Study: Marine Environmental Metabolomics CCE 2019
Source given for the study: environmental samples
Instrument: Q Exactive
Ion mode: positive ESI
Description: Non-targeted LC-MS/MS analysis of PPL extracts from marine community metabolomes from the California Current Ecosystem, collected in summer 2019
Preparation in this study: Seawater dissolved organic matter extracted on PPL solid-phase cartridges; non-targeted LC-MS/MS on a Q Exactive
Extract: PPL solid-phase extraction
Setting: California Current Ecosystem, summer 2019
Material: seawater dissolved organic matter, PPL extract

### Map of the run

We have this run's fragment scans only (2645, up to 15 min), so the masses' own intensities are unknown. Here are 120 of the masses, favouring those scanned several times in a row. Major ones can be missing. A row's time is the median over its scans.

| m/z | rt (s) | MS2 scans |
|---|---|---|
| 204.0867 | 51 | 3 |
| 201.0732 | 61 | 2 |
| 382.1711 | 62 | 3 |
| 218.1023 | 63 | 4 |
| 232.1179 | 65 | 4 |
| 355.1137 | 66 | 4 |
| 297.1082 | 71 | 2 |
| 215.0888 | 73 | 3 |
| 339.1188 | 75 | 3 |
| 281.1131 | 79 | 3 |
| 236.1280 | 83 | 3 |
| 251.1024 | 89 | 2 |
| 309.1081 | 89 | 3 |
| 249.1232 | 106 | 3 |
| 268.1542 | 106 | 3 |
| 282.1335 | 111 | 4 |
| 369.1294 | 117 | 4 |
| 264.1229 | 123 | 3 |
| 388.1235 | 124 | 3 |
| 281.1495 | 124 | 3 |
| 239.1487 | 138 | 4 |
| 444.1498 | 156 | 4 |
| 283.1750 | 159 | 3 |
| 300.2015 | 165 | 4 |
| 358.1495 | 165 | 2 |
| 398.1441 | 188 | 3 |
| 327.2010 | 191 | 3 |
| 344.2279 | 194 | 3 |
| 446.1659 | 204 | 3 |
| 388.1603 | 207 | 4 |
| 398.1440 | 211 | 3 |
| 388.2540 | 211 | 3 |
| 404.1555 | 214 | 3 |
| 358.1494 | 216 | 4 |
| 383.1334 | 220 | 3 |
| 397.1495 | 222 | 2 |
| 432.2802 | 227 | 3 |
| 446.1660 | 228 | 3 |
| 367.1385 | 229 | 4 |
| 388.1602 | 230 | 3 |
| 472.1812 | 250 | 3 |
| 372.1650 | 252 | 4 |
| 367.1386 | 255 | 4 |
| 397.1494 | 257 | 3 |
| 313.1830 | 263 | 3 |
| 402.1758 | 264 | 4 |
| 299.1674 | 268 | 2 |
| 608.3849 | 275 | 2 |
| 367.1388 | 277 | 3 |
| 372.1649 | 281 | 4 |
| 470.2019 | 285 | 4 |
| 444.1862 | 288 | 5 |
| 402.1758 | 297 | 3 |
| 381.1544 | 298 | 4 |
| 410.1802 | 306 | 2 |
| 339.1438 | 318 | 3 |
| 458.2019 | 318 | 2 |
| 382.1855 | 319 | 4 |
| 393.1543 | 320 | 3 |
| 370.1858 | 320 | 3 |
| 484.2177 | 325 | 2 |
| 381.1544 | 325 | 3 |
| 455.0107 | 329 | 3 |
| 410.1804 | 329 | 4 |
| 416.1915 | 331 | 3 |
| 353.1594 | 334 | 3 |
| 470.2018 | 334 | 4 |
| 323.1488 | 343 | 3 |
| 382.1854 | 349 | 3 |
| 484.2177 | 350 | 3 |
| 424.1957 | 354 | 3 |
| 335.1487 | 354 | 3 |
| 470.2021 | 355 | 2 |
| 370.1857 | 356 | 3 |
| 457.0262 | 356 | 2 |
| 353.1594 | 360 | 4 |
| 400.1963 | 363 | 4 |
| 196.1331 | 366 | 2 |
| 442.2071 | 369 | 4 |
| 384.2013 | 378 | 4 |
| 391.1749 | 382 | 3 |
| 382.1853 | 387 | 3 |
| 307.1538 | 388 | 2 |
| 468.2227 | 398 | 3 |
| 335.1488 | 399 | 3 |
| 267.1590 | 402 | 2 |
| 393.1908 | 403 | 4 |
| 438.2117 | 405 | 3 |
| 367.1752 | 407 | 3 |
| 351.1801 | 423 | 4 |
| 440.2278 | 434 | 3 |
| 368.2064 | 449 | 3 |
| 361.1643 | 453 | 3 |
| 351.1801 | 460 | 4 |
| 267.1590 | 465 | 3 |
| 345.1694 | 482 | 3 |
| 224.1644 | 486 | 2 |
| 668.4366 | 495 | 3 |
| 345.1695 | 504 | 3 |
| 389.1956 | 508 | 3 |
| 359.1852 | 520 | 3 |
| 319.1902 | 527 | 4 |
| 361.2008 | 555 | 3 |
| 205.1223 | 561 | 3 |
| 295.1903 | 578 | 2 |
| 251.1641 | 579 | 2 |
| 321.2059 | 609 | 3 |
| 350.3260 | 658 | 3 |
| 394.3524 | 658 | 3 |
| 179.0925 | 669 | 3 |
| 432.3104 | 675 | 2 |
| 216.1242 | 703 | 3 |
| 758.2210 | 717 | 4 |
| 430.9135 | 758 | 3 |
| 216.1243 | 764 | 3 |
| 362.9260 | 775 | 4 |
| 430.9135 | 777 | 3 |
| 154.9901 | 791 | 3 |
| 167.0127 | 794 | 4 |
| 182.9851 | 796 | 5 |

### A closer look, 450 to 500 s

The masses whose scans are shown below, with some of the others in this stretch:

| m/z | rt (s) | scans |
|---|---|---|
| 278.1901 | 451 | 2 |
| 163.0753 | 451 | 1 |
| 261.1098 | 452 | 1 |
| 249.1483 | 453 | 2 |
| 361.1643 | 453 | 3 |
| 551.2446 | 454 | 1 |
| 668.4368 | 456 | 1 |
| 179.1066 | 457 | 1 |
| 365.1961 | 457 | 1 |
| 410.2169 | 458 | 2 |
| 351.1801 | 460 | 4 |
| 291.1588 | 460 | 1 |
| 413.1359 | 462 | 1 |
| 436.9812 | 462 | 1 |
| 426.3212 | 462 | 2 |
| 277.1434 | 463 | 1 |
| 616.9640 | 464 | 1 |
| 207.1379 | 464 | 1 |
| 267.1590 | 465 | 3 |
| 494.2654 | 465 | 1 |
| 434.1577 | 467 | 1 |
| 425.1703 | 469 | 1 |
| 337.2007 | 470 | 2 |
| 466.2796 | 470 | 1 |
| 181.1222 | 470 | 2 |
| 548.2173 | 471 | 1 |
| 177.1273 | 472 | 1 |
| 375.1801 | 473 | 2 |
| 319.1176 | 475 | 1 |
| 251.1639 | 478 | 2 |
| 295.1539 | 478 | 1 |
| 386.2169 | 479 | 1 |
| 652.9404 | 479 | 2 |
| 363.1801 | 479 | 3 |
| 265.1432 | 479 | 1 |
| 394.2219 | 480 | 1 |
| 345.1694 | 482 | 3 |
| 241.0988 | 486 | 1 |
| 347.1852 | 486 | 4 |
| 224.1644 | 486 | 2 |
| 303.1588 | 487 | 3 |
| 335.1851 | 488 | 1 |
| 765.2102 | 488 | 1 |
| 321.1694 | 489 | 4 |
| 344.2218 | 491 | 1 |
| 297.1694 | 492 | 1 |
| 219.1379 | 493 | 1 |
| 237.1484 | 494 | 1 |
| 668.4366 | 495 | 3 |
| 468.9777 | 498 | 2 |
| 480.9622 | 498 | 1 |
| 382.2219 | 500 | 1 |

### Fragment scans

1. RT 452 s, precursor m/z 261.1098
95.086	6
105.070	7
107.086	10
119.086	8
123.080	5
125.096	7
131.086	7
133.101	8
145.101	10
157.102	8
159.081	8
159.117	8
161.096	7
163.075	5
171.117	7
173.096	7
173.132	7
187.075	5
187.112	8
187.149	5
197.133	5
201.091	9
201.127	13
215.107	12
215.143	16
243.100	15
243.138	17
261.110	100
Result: Likely formula C13H18O4 ([M+Na]+, ion C13H18NaO4+).
Peak formulas, by exact mass:
261.110 = C13H18NaO4+ precursor
243.100 = C13H16NaO3+ (loss of H2O)
201.091 = C13H13O2+
187.112 = C13H15O+
187.075 = C12H11O2+
163.075 = C10H11O2+ (loss of C3H7NaO2)
159.081 = C11H11O+
131.086 = C10H11+ (loss of C3H7NaO4)
125.096 = C8H13O+ (loss of C5H5NaO3)
123.080 = C8H11O+ (loss of C5H7NaO3)
119.086 = C9H11+ (loss of C4H7NaO4)
107.086 = C8H11+ (loss of C5H7NaO4)
105.070 = C8H9+ (loss of C5H9NaO4)
95.086 = C7H11+ (loss of C6H7NaO4)

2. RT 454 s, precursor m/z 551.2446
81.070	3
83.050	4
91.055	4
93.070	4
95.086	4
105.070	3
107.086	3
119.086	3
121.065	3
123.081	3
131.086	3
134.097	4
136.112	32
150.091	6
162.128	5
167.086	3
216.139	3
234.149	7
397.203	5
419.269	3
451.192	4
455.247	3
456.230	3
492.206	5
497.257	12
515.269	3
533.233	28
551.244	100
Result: Fragments with one fitting formula: 162.128 C11H16N+, 150.091 C9H12NO+, 136.112 C9H14N+, 134.097 C9H12N+, 131.086 C10H11+, 123.081 C8H11O+, 121.065 C8H9O+, 119.086 C9H11+, 107.086 C8H11+, 105.070 C8H9+, 95.086 C7H11+, 93.070 C7H9+, 83.050 C5H7O+, 81.070 C6H9+. Formula: undetermined. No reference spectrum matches.

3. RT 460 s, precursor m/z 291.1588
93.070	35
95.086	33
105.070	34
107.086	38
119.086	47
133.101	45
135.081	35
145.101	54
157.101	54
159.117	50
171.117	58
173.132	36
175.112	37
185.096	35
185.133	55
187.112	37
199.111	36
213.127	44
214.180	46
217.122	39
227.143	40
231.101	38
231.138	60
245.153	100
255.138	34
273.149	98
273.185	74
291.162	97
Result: Precursor loses H2O to 273.149, CH2O2 to 245.153, C2H4O2 to 231.138, CH2O2 + H2O to 227.143. Fragments with one fitting formula: 119.086 C9H11+, 107.086 C8H11+, 105.070 C8H9+, 95.086 C7H11+, 93.070 C7H9+. Formula: undetermined. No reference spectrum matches.

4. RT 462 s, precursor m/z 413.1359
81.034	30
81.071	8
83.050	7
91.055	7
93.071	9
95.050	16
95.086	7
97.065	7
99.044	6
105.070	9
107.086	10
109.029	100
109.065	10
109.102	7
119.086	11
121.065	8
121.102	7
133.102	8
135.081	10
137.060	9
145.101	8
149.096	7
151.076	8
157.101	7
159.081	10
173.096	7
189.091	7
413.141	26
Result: Ion formula probably C21H26KO6+. This ion alone may not settle the call.
Peak formulas, by exact mass:
413.141 = C21H26KO6+ precursor
189.091 = C12H13O2+
159.081 = C11H11O+
151.076 = C9H11O2+
149.096 = C10H13O+
137.060 = C8H9O2+
121.065 = C8H9O+
119.086 = C9H11+
109.102 = C8H13+
109.065 = C7H9O+
109.029 = C6H5O2+
107.086 = C8H11+
105.070 = C8H9+
99.044 = C5H7O2+
97.065 = C6H9O+
95.086 = C7H11+
95.050 = C6H7O+
93.071 = C7H9+
91.055 = C7H7+
83.050 = C5H7O+
81.071 = C6H9+
81.034 = C5H5O+

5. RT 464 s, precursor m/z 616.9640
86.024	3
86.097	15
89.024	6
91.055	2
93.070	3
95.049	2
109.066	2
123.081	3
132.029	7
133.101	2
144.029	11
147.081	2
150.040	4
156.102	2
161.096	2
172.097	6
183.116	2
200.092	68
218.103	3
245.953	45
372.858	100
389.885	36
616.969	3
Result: Fragments with one fitting formula: 172.097 C8H14NO3+, 144.029 C5H6NO4+, 89.024 C3H5O3+, 86.097 C5H12N+. Formula: undetermined. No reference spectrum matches.

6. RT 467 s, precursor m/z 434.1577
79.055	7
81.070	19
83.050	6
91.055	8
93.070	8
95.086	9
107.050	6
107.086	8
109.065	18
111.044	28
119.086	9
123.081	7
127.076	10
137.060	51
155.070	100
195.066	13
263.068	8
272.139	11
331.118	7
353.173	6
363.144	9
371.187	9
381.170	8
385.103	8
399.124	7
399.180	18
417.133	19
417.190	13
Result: Likely formula C19H25ClO8 ([M+NH4]+, ion C19H29ClNO8+).
Peak formulas, by exact mass:
417.133 = C19H26ClO8+ (loss of NH3)
263.068 = C11H16ClO5+ (loss of C8H13NO3)
195.066 = C10H11O4+
155.070 = C8H11O3+
137.060 = C8H9O2+
127.076 = C7H11O2+
123.081 = C8H11O+
119.086 = C9H11+
111.044 = C6H7O2+
109.065 = C7H9O+
107.086 = C8H11+
107.050 = C7H7O+
95.086 = C7H11+
93.070 = C7H9+
91.055 = C7H7+
83.050 = C5H7O+
81.070 = C6H9+
79.055 = C6H7+

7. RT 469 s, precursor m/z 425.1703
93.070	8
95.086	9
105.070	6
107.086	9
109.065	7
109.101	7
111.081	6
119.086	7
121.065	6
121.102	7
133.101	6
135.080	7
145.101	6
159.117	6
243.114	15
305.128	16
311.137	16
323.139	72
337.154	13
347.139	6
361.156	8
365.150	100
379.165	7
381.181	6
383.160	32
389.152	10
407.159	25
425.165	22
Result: Likely formula C23H24N2O6 ([M+H]+, ion C23H25N2O6+).
Peak formulas, by exact mass:
383.160 = C21H23N2O5+ (loss of C2H2O)
381.181 = C22H25N2O4+ (loss of CO2)
365.150 = C21H21N2O4+ (loss of C2H4O2)
361.156 = C22H21N2O3+ (loss of CH2O2 + H2O)
347.139 = C21H19N2O3+ (loss of C2H6O3)
311.137 = C15H21NO6+•
243.114 = C14H15N2O2+ (loss of C9H10O4)
121.065 = C8H9O+
119.086 = C9H11+
111.081 = C7H11O+
109.101 = C8H13+
109.065 = C7H9O+
107.086 = C8H11+
105.070 = C8H9+
95.086 = C7H11+
93.070 = C7H9+

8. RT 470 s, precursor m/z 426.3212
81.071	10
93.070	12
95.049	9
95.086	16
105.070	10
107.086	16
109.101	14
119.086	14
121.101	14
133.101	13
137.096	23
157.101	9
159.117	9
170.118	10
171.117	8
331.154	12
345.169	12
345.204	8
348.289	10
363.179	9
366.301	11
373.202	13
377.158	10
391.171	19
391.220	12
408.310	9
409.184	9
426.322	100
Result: Ion formula probably C24H44NO5+.
Peak formulas, by exact mass:
426.322 = C24H44NO5+ precursor
366.301 = C22H40NO3+ (loss of C2H4O2)
171.117 = C13H15+
170.118 = C9H16NO2+
137.096 = C9H13O+
119.086 = C9H11+
109.101 = C8H13+
107.086 = C8H11+
105.070 = C8H9+
95.086 = C7H11+
95.049 = C6H7O+
93.070 = C7H9+
81.071 = C6H9+

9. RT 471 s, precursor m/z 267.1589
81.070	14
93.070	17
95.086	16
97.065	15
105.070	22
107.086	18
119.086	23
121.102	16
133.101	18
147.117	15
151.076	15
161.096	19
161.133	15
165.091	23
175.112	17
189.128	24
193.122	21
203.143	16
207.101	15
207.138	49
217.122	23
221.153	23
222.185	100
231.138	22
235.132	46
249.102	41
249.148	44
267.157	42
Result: The ion is C15H23O4+.
Peak formulas, by exact mass:
267.157 = C15H23O4+ precursor
235.132 = C14H19O3+ (loss of CH4O)
231.138 = C15H19O2+ (loss of 2 H2O)
217.122 = C14H17O2+
207.138 = C13H19O2+ (loss of C2H4O2)
207.101 = C12H15O3+ (loss of C3H8O)
203.143 = C14H19O+ (loss of CH2O2 + H2O)
193.122 = C12H17O2+ (loss of C3H6O2)
189.128 = C13H17O+ (loss of C2H6O3)
175.112 = C12H15O+ (loss of C3H8O3)
165.091 = C10H13O2+ (loss of C5H10O2)
161.133 = C12H17+ (loss of C3H6O4)
151.076 = C9H11O2+ (loss of C6H12O2)
147.117 = C11H15+ (loss of C4H8O4)
119.086 = C9H11+ (loss of C6H12O4)
107.086 = C8H11+ (loss of C7H12O4)
105.070 = C8H9+ (loss of C7H14O4)
97.065 = C6H9O+ (loss of C9H14O3)
95.086 = C7H11+ (loss of C8H12O4)
93.070 = C7H9+ (loss of C8H14O4)
81.070 = C6H9+ (loss of C9H14O4)

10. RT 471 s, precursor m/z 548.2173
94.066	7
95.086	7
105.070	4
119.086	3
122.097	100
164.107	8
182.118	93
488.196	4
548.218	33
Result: Fragments with one fitting formula: 164.107 C10H14NO+, 122.097 C8H12N+, 95.086 C7H11+, 94.066 C6H8N+. Ranked ion formulas (unconfirmed): C20H38NO16+, score 0.48; C33H30N3O5+, score 0.20. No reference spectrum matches.

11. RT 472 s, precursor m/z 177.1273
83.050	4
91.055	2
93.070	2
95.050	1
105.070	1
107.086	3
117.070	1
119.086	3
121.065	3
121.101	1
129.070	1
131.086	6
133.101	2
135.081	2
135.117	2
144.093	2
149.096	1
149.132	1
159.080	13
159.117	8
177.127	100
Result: The ion is C12H17O+.
Peak formulas, by exact mass:
177.127 = C12H17O+ precursor
149.132 = C11H17+ (loss of CO)
149.096 = C10H13O+ (loss of C2H4)
144.093 = C11H12+•
135.117 = C10H15+ (loss of C2H2O)
131.086 = C10H11+ (loss of C2H6O)
129.070 = C10H9+
121.065 = C8H9O+ (loss of C4H8)
119.086 = C9H11+ (loss of C3H6O)
117.070 = C9H9+ (loss of C3H8O)
107.086 = C8H11+ (loss of C4H6O)
105.070 = C8H9+ (loss of C4H8O)
95.050 = C6H7O+ (loss of C6H10)
93.070 = C7H9+ (loss of C5H8O)
91.055 = C7H7+ (loss of C5H10O)
83.050 = C5H7O+ (loss of C7H10)

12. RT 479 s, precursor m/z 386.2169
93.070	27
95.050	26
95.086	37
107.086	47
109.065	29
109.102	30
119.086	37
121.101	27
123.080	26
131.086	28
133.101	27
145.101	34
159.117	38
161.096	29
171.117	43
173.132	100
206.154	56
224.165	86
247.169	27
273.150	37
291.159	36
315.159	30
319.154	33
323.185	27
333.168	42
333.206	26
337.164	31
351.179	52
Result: Likely formula C19H31NO7 ([M+H]+, ion C19H32NO7+).
Peak formulas, by exact mass:
319.154 = C18H23O5+
315.159 = C19H23O4+
291.159 = C17H23O4+
273.150 = C17H21O3+
247.169 = C16H23O2+ (loss of C3H9NO5)
224.165 = C13H22NO2+ (loss of C6H10O5)
206.154 = C13H20NO+ (loss of C6H12O6)
173.132 = C13H17+
171.117 = C13H15+
131.086 = C10H11+
123.080 = C8H11O+
119.086 = C9H11+
109.102 = C8H13+
109.065 = C7H9O+
107.086 = C8H11+
95.086 = C7H11+
95.050 = C6H7O+
93.070 = C7H9+

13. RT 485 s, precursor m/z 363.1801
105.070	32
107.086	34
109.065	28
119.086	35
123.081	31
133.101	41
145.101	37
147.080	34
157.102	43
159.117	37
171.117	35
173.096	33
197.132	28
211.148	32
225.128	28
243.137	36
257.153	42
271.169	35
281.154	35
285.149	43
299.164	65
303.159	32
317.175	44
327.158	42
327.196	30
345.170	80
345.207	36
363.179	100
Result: The ion is C20H27O6+.
Peak formulas, by exact mass:
363.179 = C20H27O6+ precursor
345.170 = C20H25O5+ (loss of H2O)
317.175 = C19H25O4+ (loss of CH2O2)
303.159 = C18H23O4+ (loss of C2H4O2)
299.164 = C19H23O3+ (loss of CH2O2 + H2O)
285.149 = C18H21O3+ (loss of C2H6O3)
281.154 = C19H21O2+
271.169 = C18H23O2+ (loss of C2H4O4)
257.153 = C17H21O2+ (loss of C3H6O4)
225.128 = C16H17O+ (loss of C4H10O5)
197.132 = C15H17+ (loss of C5H10O6)
171.117 = C13H15+ (loss of C7H12O6)
147.080 = C10H11O+
123.081 = C8H11O+
119.086 = C9H11+
109.065 = C7H9O+
107.086 = C8H11+
105.070 = C8H9+

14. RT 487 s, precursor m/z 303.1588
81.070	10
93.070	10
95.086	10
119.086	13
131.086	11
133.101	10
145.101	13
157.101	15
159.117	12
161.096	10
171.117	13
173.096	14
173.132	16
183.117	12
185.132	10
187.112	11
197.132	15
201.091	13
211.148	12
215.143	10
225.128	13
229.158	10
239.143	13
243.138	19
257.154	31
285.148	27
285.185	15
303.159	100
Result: The ion is C18H23O4+.
Peak formulas, by exact mass:
303.159 = C18H23O4+ precursor
285.148 = C18H21O3+ (loss of H2O)
257.154 = C17H21O2+ (loss of CH2O2)
243.138 = C16H19O2+ (loss of C2H4O2)
239.143 = C17H19O+ (loss of CH2O2 + H2O)
229.158 = C16H21O+ (loss of C2H2O3)
225.128 = C16H17O+ (loss of C2H6O3)
215.143 = C15H19O+ (loss of C3H4O3)
211.148 = C16H19+ (loss of C2H4O4)
201.091 = C13H13O2+ (loss of C5H10O2)
197.132 = C15H17+ (loss of C3H6O4)
187.112 = C13H15O+ (loss of C5H8O3)
183.117 = C14H15+ (loss of C4H8O4)
173.132 = C13H17+ (loss of C5H6O4)
171.117 = C13H15+ (loss of C5H8O4)
131.086 = C10H11+ (loss of C8H12O4)
119.086 = C9H11+ (loss of C9H12O4)
95.086 = C7H11+
93.070 = C7H9+
81.070 = C6H9+

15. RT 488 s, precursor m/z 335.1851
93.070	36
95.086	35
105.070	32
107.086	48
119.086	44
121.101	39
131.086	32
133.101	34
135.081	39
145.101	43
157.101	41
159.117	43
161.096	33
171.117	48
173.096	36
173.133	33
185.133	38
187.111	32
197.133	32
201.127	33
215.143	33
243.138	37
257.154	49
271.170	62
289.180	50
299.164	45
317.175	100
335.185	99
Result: The ion is C19H27O5+.
Peak formulas, by exact mass:
335.185 = C19H27O5+ precursor
317.175 = C19H25O4+ (loss of H2O)
299.164 = C19H23O3+ (loss of 2 H2O)
289.180 = C18H25O3+ (loss of CH2O2)
271.170 = C18H23O2+ (loss of CH2O2 + H2O)
257.154 = C17H21O2+ (loss of C2H6O3)
243.138 = C16H19O2+ (loss of C3H8O3)
215.143 = C15H19O+ (loss of C4H8O4)
201.127 = C14H17O+ (loss of C5H10O4)
197.133 = C15H17+ (loss of C4H10O5)
185.133 = C14H17+ (loss of C5H10O5)
173.133 = C13H17+ (loss of C6H10O5)
171.117 = C13H15+ (loss of C6H12O5)
131.086 = C10H11+
119.086 = C9H11+
107.086 = C8H11+
105.070 = C8H9+
95.086 = C7H11+
93.070 = C7H9+

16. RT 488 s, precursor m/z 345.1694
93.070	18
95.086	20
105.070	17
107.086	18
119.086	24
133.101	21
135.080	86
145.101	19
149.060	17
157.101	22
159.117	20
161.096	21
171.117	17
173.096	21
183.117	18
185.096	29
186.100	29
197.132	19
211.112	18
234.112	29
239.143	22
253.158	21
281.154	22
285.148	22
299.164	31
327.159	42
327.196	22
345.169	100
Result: The ion is C20H25O5+.
Peak formulas, by exact mass:
345.169 = C20H25O5+ precursor
327.159 = C20H23O4+ (loss of H2O)
299.164 = C19H23O3+ (loss of CH2O2)
285.148 = C18H21O3+ (loss of C2H4O2)
281.154 = C19H21O2+ (loss of CH2O2 + H2O)
253.158 = C18H21O+ (loss of C2H4O4)
239.143 = C17H19O+ (loss of C3H6O4)
211.112 = C15H15O+ (loss of C5H10O4)
197.132 = C15H17+ (loss of C5H8O5)
185.096 = C13H13O+ (loss of C7H12O4)
183.117 = C14H15+ (loss of C6H10O5)
171.117 = C13H15+ (loss of C7H10O5)
149.060 = C9H9O2+ (loss of C11H16O3)
119.086 = C9H11+
107.086 = C8H11+
105.070 = C8H9+
95.086 = C7H11+
93.070 = C7H9+

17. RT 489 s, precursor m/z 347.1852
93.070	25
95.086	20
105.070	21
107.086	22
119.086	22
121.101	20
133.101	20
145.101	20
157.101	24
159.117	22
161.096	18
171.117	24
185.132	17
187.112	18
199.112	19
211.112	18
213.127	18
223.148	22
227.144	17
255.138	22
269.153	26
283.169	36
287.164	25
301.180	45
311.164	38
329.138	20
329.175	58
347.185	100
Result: The ion is C20H27O5+.
Peak formulas, by exact mass:
347.185 = C20H27O5+ precursor
329.175 = C20H25O4+ (loss of H2O)
311.164 = C20H23O3+ (loss of 2 H2O)
301.180 = C19H25O3+ (loss of CH2O2)
283.169 = C19H23O2+ (loss of CH2O2 + H2O)
269.153 = C18H21O2+ (loss of C2H6O3)
255.138 = C17H19O2+ (loss of C3H8O3)
227.144 = C16H19O+ (loss of C4H8O4)
223.148 = C17H19+ (loss of C3H8O5)
213.127 = C15H17O+ (loss of C5H10O4)
211.112 = C15H15O+ (loss of C5H12O4)
199.112 = C14H15O+ (loss of C6H12O4)
187.112 = C13H15O+ (loss of C7H12O4)
185.132 = C14H17+ (loss of C6H10O5)
171.117 = C13H15+ (loss of C7H12O5)
119.086 = C9H11+
107.086 = C8H11+
105.070 = C8H9+
95.086 = C7H11+
93.070 = C7H9+

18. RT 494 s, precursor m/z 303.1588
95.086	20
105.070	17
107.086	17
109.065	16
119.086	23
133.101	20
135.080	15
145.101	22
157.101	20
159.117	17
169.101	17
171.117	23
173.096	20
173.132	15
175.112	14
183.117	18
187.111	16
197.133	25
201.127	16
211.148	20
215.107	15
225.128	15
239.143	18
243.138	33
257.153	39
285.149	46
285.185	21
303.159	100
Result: The ion is C18H23O4+.
Peak formulas, by exact mass:
303.159 = C18H23O4+ precursor
285.149 = C18H21O3+ (loss of H2O)
257.153 = C17H21O2+ (loss of CH2O2)
243.138 = C16H19O2+ (loss of C2H4O2)
239.143 = C17H19O+ (loss of CH2O2 + H2O)
225.128 = C16H17O+ (loss of C2H6O3)
215.107 = C14H15O2+ (loss of C4H8O2)
211.148 = C16H19+ (loss of C2H4O4)
201.127 = C14H17O+ (loss of C4H6O3)
197.133 = C15H17+ (loss of C3H6O4)
187.111 = C13H15O+ (loss of C5H8O3)
183.117 = C14H15+ (loss of C4H8O4)
175.112 = C12H15O+ (loss of C6H8O3)
173.132 = C13H17+ (loss of C5H6O4)
171.117 = C13H15+ (loss of C5H8O4)
169.101 = C13H13+ (loss of C5H10O4)
119.086 = C9H11+ (loss of C9H12O4)
109.065 = C7H9O+ (loss of C11H14O3)
107.086 = C8H11+ (loss of C10H12O4)
105.070 = C8H9+ (loss of C10H14O4)
95.086 = C7H11+

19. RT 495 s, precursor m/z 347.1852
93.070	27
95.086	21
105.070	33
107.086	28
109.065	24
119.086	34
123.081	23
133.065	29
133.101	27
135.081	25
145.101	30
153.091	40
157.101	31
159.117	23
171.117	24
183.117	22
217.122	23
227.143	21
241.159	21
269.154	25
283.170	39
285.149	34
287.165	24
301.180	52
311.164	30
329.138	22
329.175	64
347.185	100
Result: The ion is C20H27O5+.
Peak formulas, by exact mass:
347.185 = C20H27O5+ precursor
329.175 = C20H25O4+ (loss of H2O)
311.164 = C20H23O3+ (loss of 2 H2O)
301.180 = C19H25O3+ (loss of CH2O2)
287.165 = C18H23O3+ (loss of C2H4O2)
285.149 = C18H21O3+ (loss of C2H6O2)
283.170 = C19H23O2+ (loss of CH2O2 + H2O)
269.154 = C18H21O2+ (loss of C2H6O3)
241.159 = C17H21O+ (loss of C3H6O4)
227.143 = C16H19O+ (loss of C4H8O4)
217.122 = C14H17O2+ (loss of C6H10O3)
183.117 = C14H15+ (loss of C6H12O5)
171.117 = C13H15+ (loss of C7H12O5)
153.091 = C9H13O2+ (loss of C11H14O3)
133.065 = C9H9O+
123.081 = C8H11O+
119.086 = C9H11+
109.065 = C7H9O+
107.086 = C8H11+
105.070 = C8H9+
95.086 = C7H11+
93.070 = C7H9+

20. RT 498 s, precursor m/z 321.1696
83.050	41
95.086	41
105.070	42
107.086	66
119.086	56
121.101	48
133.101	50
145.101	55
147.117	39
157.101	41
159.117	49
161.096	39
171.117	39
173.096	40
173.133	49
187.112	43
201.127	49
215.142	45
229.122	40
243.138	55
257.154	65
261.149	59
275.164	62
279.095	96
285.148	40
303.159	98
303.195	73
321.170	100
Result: Likely formula C18H24O5 ([M+H]+, ion C18H25O5+).
Peak formulas, by exact mass:
321.170 = C18H25O5+ precursor
303.159 = C18H23O4+ (loss of H2O)
285.148 = C18H21O3+ (loss of 2 H2O)
275.164 = C17H23O3+ (loss of CH2O2)
261.149 = C16H21O3+ (loss of C2H4O2)
257.154 = C17H21O2+ (loss of CH2O2 + H2O)
243.138 = C16H19O2+ (loss of C2H6O3)
229.122 = C15H17O2+ (loss of C3H8O3)
201.127 = C14H17O+ (loss of C4H8O4)
187.112 = C13H15O+ (loss of C5H10O4)
173.133 = C13H17+ (loss of C5H8O5)
171.117 = C13H15+ (loss of C5H10O5)
147.117 = C11H15+ (loss of C7H10O5)
119.086 = C9H11+
107.086 = C8H11+
105.070 = C8H9+
95.086 = C7H11+
83.050 = C5H7O+

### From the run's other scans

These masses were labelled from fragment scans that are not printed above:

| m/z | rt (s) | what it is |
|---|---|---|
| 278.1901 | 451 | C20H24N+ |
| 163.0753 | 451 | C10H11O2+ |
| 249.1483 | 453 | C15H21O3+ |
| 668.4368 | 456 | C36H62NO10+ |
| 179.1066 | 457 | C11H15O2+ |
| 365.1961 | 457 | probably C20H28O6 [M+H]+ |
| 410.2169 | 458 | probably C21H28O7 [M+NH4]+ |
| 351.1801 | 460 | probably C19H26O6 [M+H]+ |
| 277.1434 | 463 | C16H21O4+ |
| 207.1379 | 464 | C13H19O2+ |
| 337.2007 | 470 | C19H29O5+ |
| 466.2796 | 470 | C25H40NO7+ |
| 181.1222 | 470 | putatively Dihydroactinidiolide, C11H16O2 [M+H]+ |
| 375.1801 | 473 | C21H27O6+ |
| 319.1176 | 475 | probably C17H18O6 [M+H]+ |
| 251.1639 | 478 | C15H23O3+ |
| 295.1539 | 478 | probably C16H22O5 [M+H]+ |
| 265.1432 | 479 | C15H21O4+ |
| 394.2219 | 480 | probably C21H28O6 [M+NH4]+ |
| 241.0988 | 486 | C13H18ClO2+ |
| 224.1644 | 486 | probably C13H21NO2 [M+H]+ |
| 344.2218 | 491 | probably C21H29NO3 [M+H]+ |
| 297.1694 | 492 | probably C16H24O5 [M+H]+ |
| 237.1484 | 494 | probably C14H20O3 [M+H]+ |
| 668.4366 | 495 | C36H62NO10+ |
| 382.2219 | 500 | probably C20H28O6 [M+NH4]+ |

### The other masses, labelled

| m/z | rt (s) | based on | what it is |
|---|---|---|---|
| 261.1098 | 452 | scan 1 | probably C13H18O4 [M+Na]+ |
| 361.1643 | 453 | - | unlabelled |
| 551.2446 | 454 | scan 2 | unlabelled |
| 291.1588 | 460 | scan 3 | unlabelled |
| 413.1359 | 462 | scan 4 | tentatively C21H26KO6+ |
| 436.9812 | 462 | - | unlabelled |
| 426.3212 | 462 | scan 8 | tentatively C24H44NO5+ |
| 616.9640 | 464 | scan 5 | unlabelled |
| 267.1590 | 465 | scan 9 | C15H23O4+ |
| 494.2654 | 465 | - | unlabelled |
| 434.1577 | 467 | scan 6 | probably C19H25ClO8 [M+NH4]+ |
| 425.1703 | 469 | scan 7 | probably C23H24N2O6 [M+H]+ |
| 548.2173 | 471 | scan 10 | unlabelled |
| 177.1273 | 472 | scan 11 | C12H17O+ |
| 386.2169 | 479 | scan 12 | probably C19H31NO7 [M+H]+ |
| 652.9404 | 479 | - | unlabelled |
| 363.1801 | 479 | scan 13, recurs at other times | C20H27O6+ (perhaps background, or a peak's tail) |
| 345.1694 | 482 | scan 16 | C20H25O5+ |
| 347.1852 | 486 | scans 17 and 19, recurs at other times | C20H27O5+ (perhaps background, or a peak's tail) |
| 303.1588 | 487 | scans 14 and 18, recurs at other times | C18H23O4+ (perhaps background, or a peak's tail) |
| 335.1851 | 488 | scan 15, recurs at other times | C19H27O5+ (perhaps background, or a peak's tail) |
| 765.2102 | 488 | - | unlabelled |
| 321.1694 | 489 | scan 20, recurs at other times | probably C18H24O5 [M+H]+ (perhaps background, or a peak's tail) |
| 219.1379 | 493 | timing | probably [M+H-H2O]+ of the molecule that gives 237.1484 (C14H20O3) |
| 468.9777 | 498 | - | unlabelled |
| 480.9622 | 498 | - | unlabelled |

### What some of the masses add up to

- At 494 s, 2 masses probably come from one molecule, C14H20O3: 237.1484 [M+H]+ and 219.1379 [M+H-H2O]+.